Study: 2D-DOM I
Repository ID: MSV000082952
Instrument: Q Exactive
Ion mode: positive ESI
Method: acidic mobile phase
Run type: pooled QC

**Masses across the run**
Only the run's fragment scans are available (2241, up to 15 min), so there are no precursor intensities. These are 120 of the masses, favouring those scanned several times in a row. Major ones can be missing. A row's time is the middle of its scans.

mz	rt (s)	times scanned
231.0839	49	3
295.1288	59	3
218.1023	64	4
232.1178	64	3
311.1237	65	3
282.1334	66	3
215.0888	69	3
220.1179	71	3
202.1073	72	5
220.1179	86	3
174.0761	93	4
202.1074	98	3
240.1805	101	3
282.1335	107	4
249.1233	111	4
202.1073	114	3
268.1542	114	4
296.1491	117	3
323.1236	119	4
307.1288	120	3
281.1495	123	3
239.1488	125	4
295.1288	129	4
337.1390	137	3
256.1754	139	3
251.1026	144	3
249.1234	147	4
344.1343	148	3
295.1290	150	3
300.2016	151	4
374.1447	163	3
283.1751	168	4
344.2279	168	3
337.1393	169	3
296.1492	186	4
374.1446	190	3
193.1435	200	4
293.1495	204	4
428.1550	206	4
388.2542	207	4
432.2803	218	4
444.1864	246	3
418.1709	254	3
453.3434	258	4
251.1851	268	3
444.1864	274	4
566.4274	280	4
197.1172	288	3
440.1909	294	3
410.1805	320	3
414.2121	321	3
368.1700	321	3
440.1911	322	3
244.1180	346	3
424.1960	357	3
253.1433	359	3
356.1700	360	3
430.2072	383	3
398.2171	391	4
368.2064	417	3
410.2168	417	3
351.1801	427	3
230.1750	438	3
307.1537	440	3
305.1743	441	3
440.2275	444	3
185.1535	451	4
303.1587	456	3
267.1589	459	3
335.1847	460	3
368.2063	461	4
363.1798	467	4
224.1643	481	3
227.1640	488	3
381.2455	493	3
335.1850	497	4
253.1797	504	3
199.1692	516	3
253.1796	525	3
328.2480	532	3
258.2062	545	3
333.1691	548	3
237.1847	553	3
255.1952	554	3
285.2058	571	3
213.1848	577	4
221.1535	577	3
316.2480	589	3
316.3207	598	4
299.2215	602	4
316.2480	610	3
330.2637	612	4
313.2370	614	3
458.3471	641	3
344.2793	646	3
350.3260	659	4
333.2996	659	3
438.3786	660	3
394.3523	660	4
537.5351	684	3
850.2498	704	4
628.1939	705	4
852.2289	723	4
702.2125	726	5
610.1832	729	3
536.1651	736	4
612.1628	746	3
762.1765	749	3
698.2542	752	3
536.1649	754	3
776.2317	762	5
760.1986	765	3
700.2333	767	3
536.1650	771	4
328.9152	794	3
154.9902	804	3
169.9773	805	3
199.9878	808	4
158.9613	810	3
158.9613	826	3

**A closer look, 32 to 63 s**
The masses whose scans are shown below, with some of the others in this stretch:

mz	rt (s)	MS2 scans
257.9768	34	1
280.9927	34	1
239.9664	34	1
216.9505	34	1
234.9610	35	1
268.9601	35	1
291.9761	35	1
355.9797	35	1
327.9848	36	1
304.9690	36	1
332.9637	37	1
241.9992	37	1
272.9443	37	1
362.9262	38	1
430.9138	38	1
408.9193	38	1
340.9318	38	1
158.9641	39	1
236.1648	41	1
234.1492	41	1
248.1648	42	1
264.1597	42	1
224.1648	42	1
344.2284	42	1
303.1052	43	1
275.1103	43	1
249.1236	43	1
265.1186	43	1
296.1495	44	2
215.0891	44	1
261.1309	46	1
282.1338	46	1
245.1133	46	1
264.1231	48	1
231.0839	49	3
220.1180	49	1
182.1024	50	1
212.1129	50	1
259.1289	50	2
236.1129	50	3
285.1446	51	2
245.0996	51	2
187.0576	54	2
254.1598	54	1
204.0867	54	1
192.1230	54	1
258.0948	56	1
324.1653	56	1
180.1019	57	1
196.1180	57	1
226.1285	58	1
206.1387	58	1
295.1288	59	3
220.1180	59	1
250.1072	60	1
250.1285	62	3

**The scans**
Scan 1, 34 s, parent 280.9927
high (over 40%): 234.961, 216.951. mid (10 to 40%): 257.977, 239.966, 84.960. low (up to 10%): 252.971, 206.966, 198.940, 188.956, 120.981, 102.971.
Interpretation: Likely inorganic or metal-containing ion. Confidence 0.80.

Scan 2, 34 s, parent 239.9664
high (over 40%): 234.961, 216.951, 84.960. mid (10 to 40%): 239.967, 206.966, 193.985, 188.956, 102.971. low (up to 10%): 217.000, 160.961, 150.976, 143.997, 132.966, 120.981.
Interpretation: Likely inorganic or metal-containing ion. Confidence 0.80.

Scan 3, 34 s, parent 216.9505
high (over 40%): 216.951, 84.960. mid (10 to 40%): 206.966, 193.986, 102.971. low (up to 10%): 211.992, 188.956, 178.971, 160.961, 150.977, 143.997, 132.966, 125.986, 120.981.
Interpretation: Likely inorganic or metal-containing ion. Confidence 0.80.

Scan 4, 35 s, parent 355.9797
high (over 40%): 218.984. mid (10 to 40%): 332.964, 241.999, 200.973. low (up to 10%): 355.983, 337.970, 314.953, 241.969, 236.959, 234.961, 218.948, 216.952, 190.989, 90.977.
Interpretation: Likely inorganic or metal-containing ion. Confidence 0.80.

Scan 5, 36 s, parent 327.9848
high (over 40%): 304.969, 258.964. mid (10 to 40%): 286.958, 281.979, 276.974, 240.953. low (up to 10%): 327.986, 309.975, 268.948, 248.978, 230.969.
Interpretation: Likely inorganic or metal-containing ion. Confidence 0.80.

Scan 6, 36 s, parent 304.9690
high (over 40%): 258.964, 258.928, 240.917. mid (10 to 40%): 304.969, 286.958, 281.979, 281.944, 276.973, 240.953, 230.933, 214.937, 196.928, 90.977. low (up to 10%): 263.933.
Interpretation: Likely inorganic or metal-containing ion. Confidence 0.80.

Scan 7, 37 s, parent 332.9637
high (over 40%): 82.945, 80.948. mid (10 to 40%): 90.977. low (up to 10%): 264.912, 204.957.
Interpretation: Likely inorganic or metal-containing ion. Confidence 0.80.

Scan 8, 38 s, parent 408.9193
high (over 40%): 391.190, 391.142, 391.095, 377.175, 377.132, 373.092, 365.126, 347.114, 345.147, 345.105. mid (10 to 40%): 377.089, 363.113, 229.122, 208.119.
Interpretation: Likely inorganic or metal-containing ion. This scan alone may not settle the call. Confidence 0.78.

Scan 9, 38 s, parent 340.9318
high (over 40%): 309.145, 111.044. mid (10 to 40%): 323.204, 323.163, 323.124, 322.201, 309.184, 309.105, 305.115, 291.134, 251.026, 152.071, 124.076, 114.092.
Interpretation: Likely inorganic or metal-containing ion. This scan alone may not settle the call. Confidence 0.78.

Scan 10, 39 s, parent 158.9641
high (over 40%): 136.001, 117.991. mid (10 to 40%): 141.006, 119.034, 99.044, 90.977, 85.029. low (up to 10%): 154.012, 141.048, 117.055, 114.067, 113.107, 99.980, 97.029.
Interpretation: Unassigned.

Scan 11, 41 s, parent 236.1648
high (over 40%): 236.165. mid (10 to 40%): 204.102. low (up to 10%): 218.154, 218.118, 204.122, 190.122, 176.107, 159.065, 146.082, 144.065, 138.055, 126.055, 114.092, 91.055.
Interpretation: Ion formula probably C14H22NO2+. Confidence 0.67.
Annotated peaks:
91.055 = C7H7+ (loss of C7H15NO2)
114.092 = C6H12NO+ (loss of C8H10O)
126.055 = C6H8NO2+ (loss of C8H14)
138.055 = C7H8NO2+ (loss of C7H14)
176.107 = C11H14NO+ (loss of C3H8O)
190.122 = C12H16NO+ (loss of C2H6O)
218.154 = C14H20NO+ (loss of H2O)
236.165 = precursor

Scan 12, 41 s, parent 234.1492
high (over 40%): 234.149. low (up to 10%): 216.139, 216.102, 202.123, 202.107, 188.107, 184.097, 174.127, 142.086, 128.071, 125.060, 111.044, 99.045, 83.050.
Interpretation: Composition C14H20NO2+; not identified further. Confidence 0.97.
Annotated peaks:
83.050 = C5H7O+ (loss of C9H13NO)
99.045 = C5H7O2+ (loss of C9H13N)
111.044 = C6H7O2+ (loss of C8H13N)
125.060 = C7H9O2+ (loss of C7H11N)
128.071 = C6H10NO2+ (loss of C8H10)
142.086 = C7H12NO2+ (loss of C7H8)
174.127 = C12H16N+ (loss of C2H4O2)
188.107 = C12H14NO+ (loss of C2H6O)
202.123 = C13H16NO+ (loss of CH4O)
216.139 = C14H18NO+ (loss of H2O)
234.149 = precursor

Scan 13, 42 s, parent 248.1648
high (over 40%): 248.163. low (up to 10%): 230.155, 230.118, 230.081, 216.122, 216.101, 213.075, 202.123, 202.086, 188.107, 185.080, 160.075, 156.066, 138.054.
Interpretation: Neutral losses: H2O to 230.155, C2H6O to 202.123.

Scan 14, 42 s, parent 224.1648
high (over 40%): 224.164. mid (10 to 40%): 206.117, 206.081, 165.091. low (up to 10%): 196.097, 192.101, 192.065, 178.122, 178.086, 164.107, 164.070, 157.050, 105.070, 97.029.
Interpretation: Composition C13H22NO2+; not identified further. This scan alone may not settle the call.

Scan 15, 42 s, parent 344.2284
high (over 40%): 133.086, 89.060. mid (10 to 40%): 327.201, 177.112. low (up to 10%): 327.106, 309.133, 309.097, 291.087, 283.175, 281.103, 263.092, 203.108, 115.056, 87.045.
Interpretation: Likely heptaethylene glycol, OCCOCCOCCOCCOCCOCCOCCO or a close isomer (C14H30O8, [M+NH4]+). Confidence 0.90.
Annotated peaks:
89.060 = C4H9O2+
133.086 = C6H13O3+
177.112 = C8H17O4+
327.201 = C14H31O8+ (loss of NH3)
Chance of each structure for C14H30O8 [M+NH4]+:
heptaethylene glycol, OCCOCCOCCOCCOCCOCCOCCO (15%)
other (85%)

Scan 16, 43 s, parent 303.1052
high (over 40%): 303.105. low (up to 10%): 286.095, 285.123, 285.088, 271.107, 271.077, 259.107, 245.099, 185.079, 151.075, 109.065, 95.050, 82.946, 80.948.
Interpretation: Fragments with one fitting formula: 109.065 C7H9O+, 95.050 C6H7O+.

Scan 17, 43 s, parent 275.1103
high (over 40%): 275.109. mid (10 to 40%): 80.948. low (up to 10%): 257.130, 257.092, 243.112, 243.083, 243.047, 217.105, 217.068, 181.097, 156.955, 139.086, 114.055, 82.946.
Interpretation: Fragments with one fitting formula: 139.086 C7H11N2O+, 114.055 C5H8NO2+.

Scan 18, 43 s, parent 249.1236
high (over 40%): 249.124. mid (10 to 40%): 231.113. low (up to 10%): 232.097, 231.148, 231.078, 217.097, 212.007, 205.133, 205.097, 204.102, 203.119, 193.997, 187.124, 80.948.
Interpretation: Composition C13H17N2O3+; not identified further. Confidence 0.99.
Annotated peaks:
187.124 = C12H15N2+ (loss of CH2O3)
203.119 = C12H15N2O+ (loss of CH2O2)
204.102 = C12H14NO2+ (loss of CH3NO)
205.097 = C11H13N2O2+ (loss of C2H4O)
205.133 = C12H17N2O+ (loss of CO2)
217.097 = C12H13N2O2+ (loss of CH4O)
231.113 = C13H15N2O2+ (loss of H2O)
232.097 = C13H14NO3+ (loss of NH3)
249.124 = precursor

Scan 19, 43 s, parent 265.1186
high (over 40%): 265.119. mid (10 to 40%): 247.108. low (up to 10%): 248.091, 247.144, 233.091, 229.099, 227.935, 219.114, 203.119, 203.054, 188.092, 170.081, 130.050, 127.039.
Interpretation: C13H17N2O4+; most likely C13H16N2O4 as [M+H]+. No structure assigned. Confidence 0.76.
Annotated peaks:
127.039 = C6H7O3+ (loss of C7H10N2O)
130.050 = C5H8NO3+ (loss of C8H9NO)
170.081 = C8H12NO3+ (loss of C5H5NO)
188.092 = C8H14NO4+ (loss of C5H3N)
203.119 = C12H15N2O+ (loss of CH2O3)
219.114 = C12H15N2O2+ (loss of CH2O2)
229.099 = C13H13N2O2+ (loss of 2 H2O)
247.108 = C13H15N2O3+ (loss of H2O)
265.119 = precursor

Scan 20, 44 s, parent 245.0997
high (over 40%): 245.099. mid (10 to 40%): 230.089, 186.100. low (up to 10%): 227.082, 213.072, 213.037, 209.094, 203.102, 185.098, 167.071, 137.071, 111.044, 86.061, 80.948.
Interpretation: Ion formula probably C9H18NaO6+. This spectrum alone may not be enough to confirm it.

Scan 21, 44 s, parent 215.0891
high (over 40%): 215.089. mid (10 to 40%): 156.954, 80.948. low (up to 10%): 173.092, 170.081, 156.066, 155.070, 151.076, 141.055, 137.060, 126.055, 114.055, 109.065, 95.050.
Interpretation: Ion formula probably C8H16NaO5+. This spectrum alone may not be enough to confirm it.

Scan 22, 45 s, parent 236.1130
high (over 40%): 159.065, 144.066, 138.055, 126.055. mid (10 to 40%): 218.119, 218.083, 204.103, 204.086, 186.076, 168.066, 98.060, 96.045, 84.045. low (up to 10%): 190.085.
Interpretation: C9H18NO6+; most likely C9H17NO6 as [M+H]+. No structure assigned. Confidence 0.88.
Annotated peaks:
84.045 = C4H6NO+ (loss of C5H12O5)
96.045 = C5H6NO+
98.060 = C5H8NO+ (loss of C4H10O5)
126.055 = C6H8NO2+
138.055 = C7H8NO2+
144.066 = C6H10NO3+ (loss of C3H8O3)
159.065 = C7H11O4+ (loss of C2H7NO2)
168.066 = C8H10NO3+
186.076 = C8H12NO4+
204.086 = C8H14NO5+ (loss of CH4O)

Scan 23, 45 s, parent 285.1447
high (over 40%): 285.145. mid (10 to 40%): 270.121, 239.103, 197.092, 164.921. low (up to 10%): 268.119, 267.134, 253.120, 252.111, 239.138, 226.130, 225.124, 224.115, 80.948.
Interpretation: Ion formula probably C13H21N2O5+. Confidence 0.69.
Annotated peaks:
197.092 = C9H13N2O3+ (loss of C4H8O2)
224.115 = C11H16N2O3+•
225.124 = C11H17N2O3+ (loss of C2H4O2)
239.103 = C11H15N2O4+ (loss of C2H6O)
252.111 = C12H16N2O4+•
267.134 = C13H19N2O4+ (loss of H2O)
268.119 = C13H18NO5+ (loss of NH3)
270.121 = C12H18N2O5+•
285.145 = precursor

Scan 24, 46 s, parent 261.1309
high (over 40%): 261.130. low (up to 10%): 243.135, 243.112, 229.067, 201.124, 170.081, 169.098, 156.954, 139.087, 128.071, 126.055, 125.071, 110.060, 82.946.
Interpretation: Ion formula probably C10H22NaO6+. This scan alone may not settle the call.

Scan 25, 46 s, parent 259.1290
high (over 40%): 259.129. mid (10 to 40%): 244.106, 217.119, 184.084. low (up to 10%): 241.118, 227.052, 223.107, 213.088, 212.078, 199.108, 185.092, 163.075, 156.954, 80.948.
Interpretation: C11H19N2O5+; most likely C11H18N2O5 as [M+H]+. No structure assigned. Confidence 0.78.
Annotated peaks:
163.075 = C10H11O2+
184.084 = C8H12N2O3+•
185.092 = C8H13N2O3+ (loss of C3H6O2)
199.108 = C9H15N2O3+ (loss of C2H4O2)
213.088 = C9H13N2O4+ (loss of C2H6O)
217.119 = C9H17N2O4+ (loss of C2H2O)
241.118 = C11H17N2O4+ (loss of H2O)
244.106 = C10H16N2O5+•
259.129 = precursor

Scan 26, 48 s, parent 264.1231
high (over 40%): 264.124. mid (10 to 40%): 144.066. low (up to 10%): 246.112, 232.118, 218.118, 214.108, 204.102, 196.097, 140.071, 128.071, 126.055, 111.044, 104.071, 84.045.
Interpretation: Composition C14H18NO4+; not identified further. Confidence 0.99.
Annotated peaks:
84.045 = C4H6NO+ (loss of C10H12O3)
104.071 = C4H10NO2+ (loss of C10H8O2)
111.044 = C6H7O2+ (loss of C8H11NO2)
126.055 = C6H8NO2+ (loss of C8H10O2)
128.071 = C6H10NO2+ (loss of C8H8O2)
140.071 = C7H10NO2+ (loss of C7H8O2)
144.066 = C6H10NO3+ (loss of C8H8O)
196.097 = C10H14NO3+ (loss of C4H4O)
204.102 = C12H14NO2+ (loss of C2H4O2)
214.108 = C10H16NO4+ (loss of C4H2)
218.118 = C13H16NO2+ (loss of CH2O2)
264.124 = precursor

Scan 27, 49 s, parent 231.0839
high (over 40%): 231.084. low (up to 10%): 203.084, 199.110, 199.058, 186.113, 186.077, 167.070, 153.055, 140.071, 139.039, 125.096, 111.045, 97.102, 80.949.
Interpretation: Ion formula probably C8H16NaO6+. This ion alone may not settle the call.

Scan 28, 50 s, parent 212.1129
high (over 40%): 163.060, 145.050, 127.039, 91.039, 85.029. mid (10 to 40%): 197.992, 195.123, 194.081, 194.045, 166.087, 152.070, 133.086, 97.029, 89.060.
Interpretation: C7H18NO6+; most likely C7H14O6 as [M+NH4]+. No structure assigned. Confidence 0.95.
Annotated peaks:
85.029 = C4H5O2+
89.060 = C4H9O2+ (loss of C3H9NO4)
91.039 = C3H7O3+ (loss of C4H11NO3)
97.029 = C5H5O2+
127.039 = C6H7O3+
133.086 = C6H13O3+ (loss of CH5NO3)
145.050 = C6H9O4+
163.060 = C6H11O5+

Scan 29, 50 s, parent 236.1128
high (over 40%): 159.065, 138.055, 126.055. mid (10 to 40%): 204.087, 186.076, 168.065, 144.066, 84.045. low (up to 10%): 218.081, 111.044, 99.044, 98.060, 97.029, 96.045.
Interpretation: C9H18NO6+; most likely C9H17NO6 as [M+H]+. No structure assigned. Confidence 0.90.
Annotated peaks:
84.045 = C4H6NO+ (loss of C5H12O5)
96.045 = C5H6NO+
97.029 = C5H5O2+
98.060 = C5H8NO+ (loss of C4H10O5)
99.044 = C5H7O2+ (loss of C4H11NO4)
126.055 = C6H8NO2+
138.055 = C7H8NO2+
144.066 = C6H10NO3+ (loss of C3H8O3)
159.065 = C7H11O4+ (loss of C2H7NO2)
168.065 = C8H10NO3+
186.076 = C8H12NO4+
204.087 = C8H14NO5+ (loss of CH4O)

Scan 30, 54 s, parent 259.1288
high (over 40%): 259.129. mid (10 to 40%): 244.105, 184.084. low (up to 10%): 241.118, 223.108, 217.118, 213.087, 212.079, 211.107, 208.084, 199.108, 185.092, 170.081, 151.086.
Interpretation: C11H19N2O5+; most likely C11H18N2O5 as [M+H]+. No structure assigned. Confidence 1.00.
Annotated peaks:
151.086 = C8H11N2O+ (loss of C3H8O4)
170.081 = C8H12NO3+ (loss of C3H7NO2)
184.084 = C8H12N2O3+•
185.092 = C8H13N2O3+ (loss of C3H6O2)
199.108 = C9H15N2O3+ (loss of C2H4O2)
212.079 = C9H12N2O4+•
213.087 = C9H13N2O4+ (loss of C2H6O)
223.108 = C11H15N2O3+ (loss of 2 H2O)
241.118 = C11H17N2O4+ (loss of H2O)
244.105 = C10H16N2O5+•
259.129 = precursor
Chance of each structure for C11H18N2O5 [M+H]+:
aplysiapalythine C, CN=C1CC(O)(CO)CC(NCC(=O)O)=C1OC (29%)
COC1=C(NC=C(O)CO)CC(O)(CO)CC1=N (in silico) (6%)
other (65%)

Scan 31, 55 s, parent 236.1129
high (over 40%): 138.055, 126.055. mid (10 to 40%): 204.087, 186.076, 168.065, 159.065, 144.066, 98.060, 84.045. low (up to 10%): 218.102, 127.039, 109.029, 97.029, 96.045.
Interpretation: Likely Methyl 2-acetamido-2-deoxy-glucopyranoside, COC1OC(CO)C(O)C(O)C1NC(C)=O or a close isomer (C9H17NO6, [M+H]+). Confidence 0.77.
Annotated peaks:
84.045 = C4H6NO+ (loss of C5H12O5)
96.045 = C5H6NO+
97.029 = C5H5O2+
98.060 = C5H8NO+ (loss of C4H10O5)
126.055 = C6H8NO2+
127.039 = C6H7O3+
138.055 = C7H8NO2+
144.066 = C6H10NO3+ (loss of C3H8O3)
159.065 = C7H11O4+ (loss of C2H7NO2)
168.065 = C8H10NO3+
186.076 = C8H12NO4+
204.087 = C8H14NO5+ (loss of CH4O)
218.102 = C9H16NO5+ (loss of H2O)

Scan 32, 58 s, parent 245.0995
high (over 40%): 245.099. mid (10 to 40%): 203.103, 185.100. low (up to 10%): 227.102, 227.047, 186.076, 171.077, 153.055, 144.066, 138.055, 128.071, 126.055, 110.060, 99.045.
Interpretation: Ion formula probably C9H18NaO6+. This spectrum alone may not be enough to confirm it.

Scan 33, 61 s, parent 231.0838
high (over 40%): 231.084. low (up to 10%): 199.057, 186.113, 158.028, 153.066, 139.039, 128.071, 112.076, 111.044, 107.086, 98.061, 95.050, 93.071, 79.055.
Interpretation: Composition C8H16NaO6+; not identified further. This ion alone may not settle the call.

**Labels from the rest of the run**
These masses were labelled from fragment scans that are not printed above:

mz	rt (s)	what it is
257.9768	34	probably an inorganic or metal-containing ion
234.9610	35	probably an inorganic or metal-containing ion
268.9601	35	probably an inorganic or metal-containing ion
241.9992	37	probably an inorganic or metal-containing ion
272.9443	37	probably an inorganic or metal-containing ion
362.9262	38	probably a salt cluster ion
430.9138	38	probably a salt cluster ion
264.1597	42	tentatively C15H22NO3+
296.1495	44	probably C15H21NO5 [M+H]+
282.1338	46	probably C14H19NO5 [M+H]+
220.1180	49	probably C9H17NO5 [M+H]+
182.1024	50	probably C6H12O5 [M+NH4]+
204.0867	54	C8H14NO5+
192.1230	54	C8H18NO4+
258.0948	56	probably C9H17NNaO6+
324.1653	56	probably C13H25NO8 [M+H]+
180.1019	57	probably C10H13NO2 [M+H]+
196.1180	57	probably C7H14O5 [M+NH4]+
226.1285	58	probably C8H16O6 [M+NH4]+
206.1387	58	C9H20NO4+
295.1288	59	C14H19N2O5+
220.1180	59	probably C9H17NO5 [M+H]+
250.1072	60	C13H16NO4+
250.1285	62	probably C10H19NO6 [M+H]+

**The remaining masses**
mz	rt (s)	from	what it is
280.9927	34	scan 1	probably an inorganic or metal-containing ion
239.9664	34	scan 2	probably an inorganic or metal-containing ion
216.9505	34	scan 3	probably an inorganic or metal-containing ion
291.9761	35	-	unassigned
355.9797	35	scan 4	probably an inorganic or metal-containing ion
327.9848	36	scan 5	probably an inorganic or metal-containing ion
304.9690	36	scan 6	probably an inorganic or metal-containing ion
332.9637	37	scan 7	probably an inorganic or metal-containing ion
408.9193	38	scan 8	probably an inorganic or metal-containing ion
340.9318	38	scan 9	probably an inorganic or metal-containing ion
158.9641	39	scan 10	unassigned
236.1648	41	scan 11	tentatively C14H22NO2+
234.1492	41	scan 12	C14H20NO2+
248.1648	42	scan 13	unassigned
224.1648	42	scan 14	probably C13H22NO2+
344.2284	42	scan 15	likely heptaethylene glycol or an isomer, C14H30O8 [M+NH4]+, usually a lab contaminant
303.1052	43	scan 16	unassigned
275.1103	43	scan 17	unassigned
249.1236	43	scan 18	C13H17N2O3+
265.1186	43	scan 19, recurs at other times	probably C13H16N2O4 [M+H]+ (perhaps background, or a peak's tail)
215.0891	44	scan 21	tentatively C8H16NaO5+
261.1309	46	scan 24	tentatively C10H22NaO6+
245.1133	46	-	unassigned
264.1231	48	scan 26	C14H18NO4+
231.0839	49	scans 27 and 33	tentatively C8H16NaO6+
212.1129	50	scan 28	probably C7H14O6 [M+NH4]+
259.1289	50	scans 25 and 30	probably C11H18N2O5 [M+H]+
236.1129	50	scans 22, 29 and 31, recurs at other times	likely Methyl 2-acetamido-2-deoxy-glucopyranoside or an isomer, C9H17NO6 [M+H]+ (perhaps background, or a peak's tail)
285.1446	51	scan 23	tentatively C13H21N2O5+
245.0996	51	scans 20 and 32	tentatively C9H18NaO6+
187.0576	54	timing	probably [M+Na]+ of the molecule that gives 182.1024 (C6H12O5)
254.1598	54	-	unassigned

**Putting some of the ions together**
- At 50 s, 2 masses probably come from one molecule, C6H12O5: 182.1024 [M+NH4]+ and 187.0576 [M+Na]+.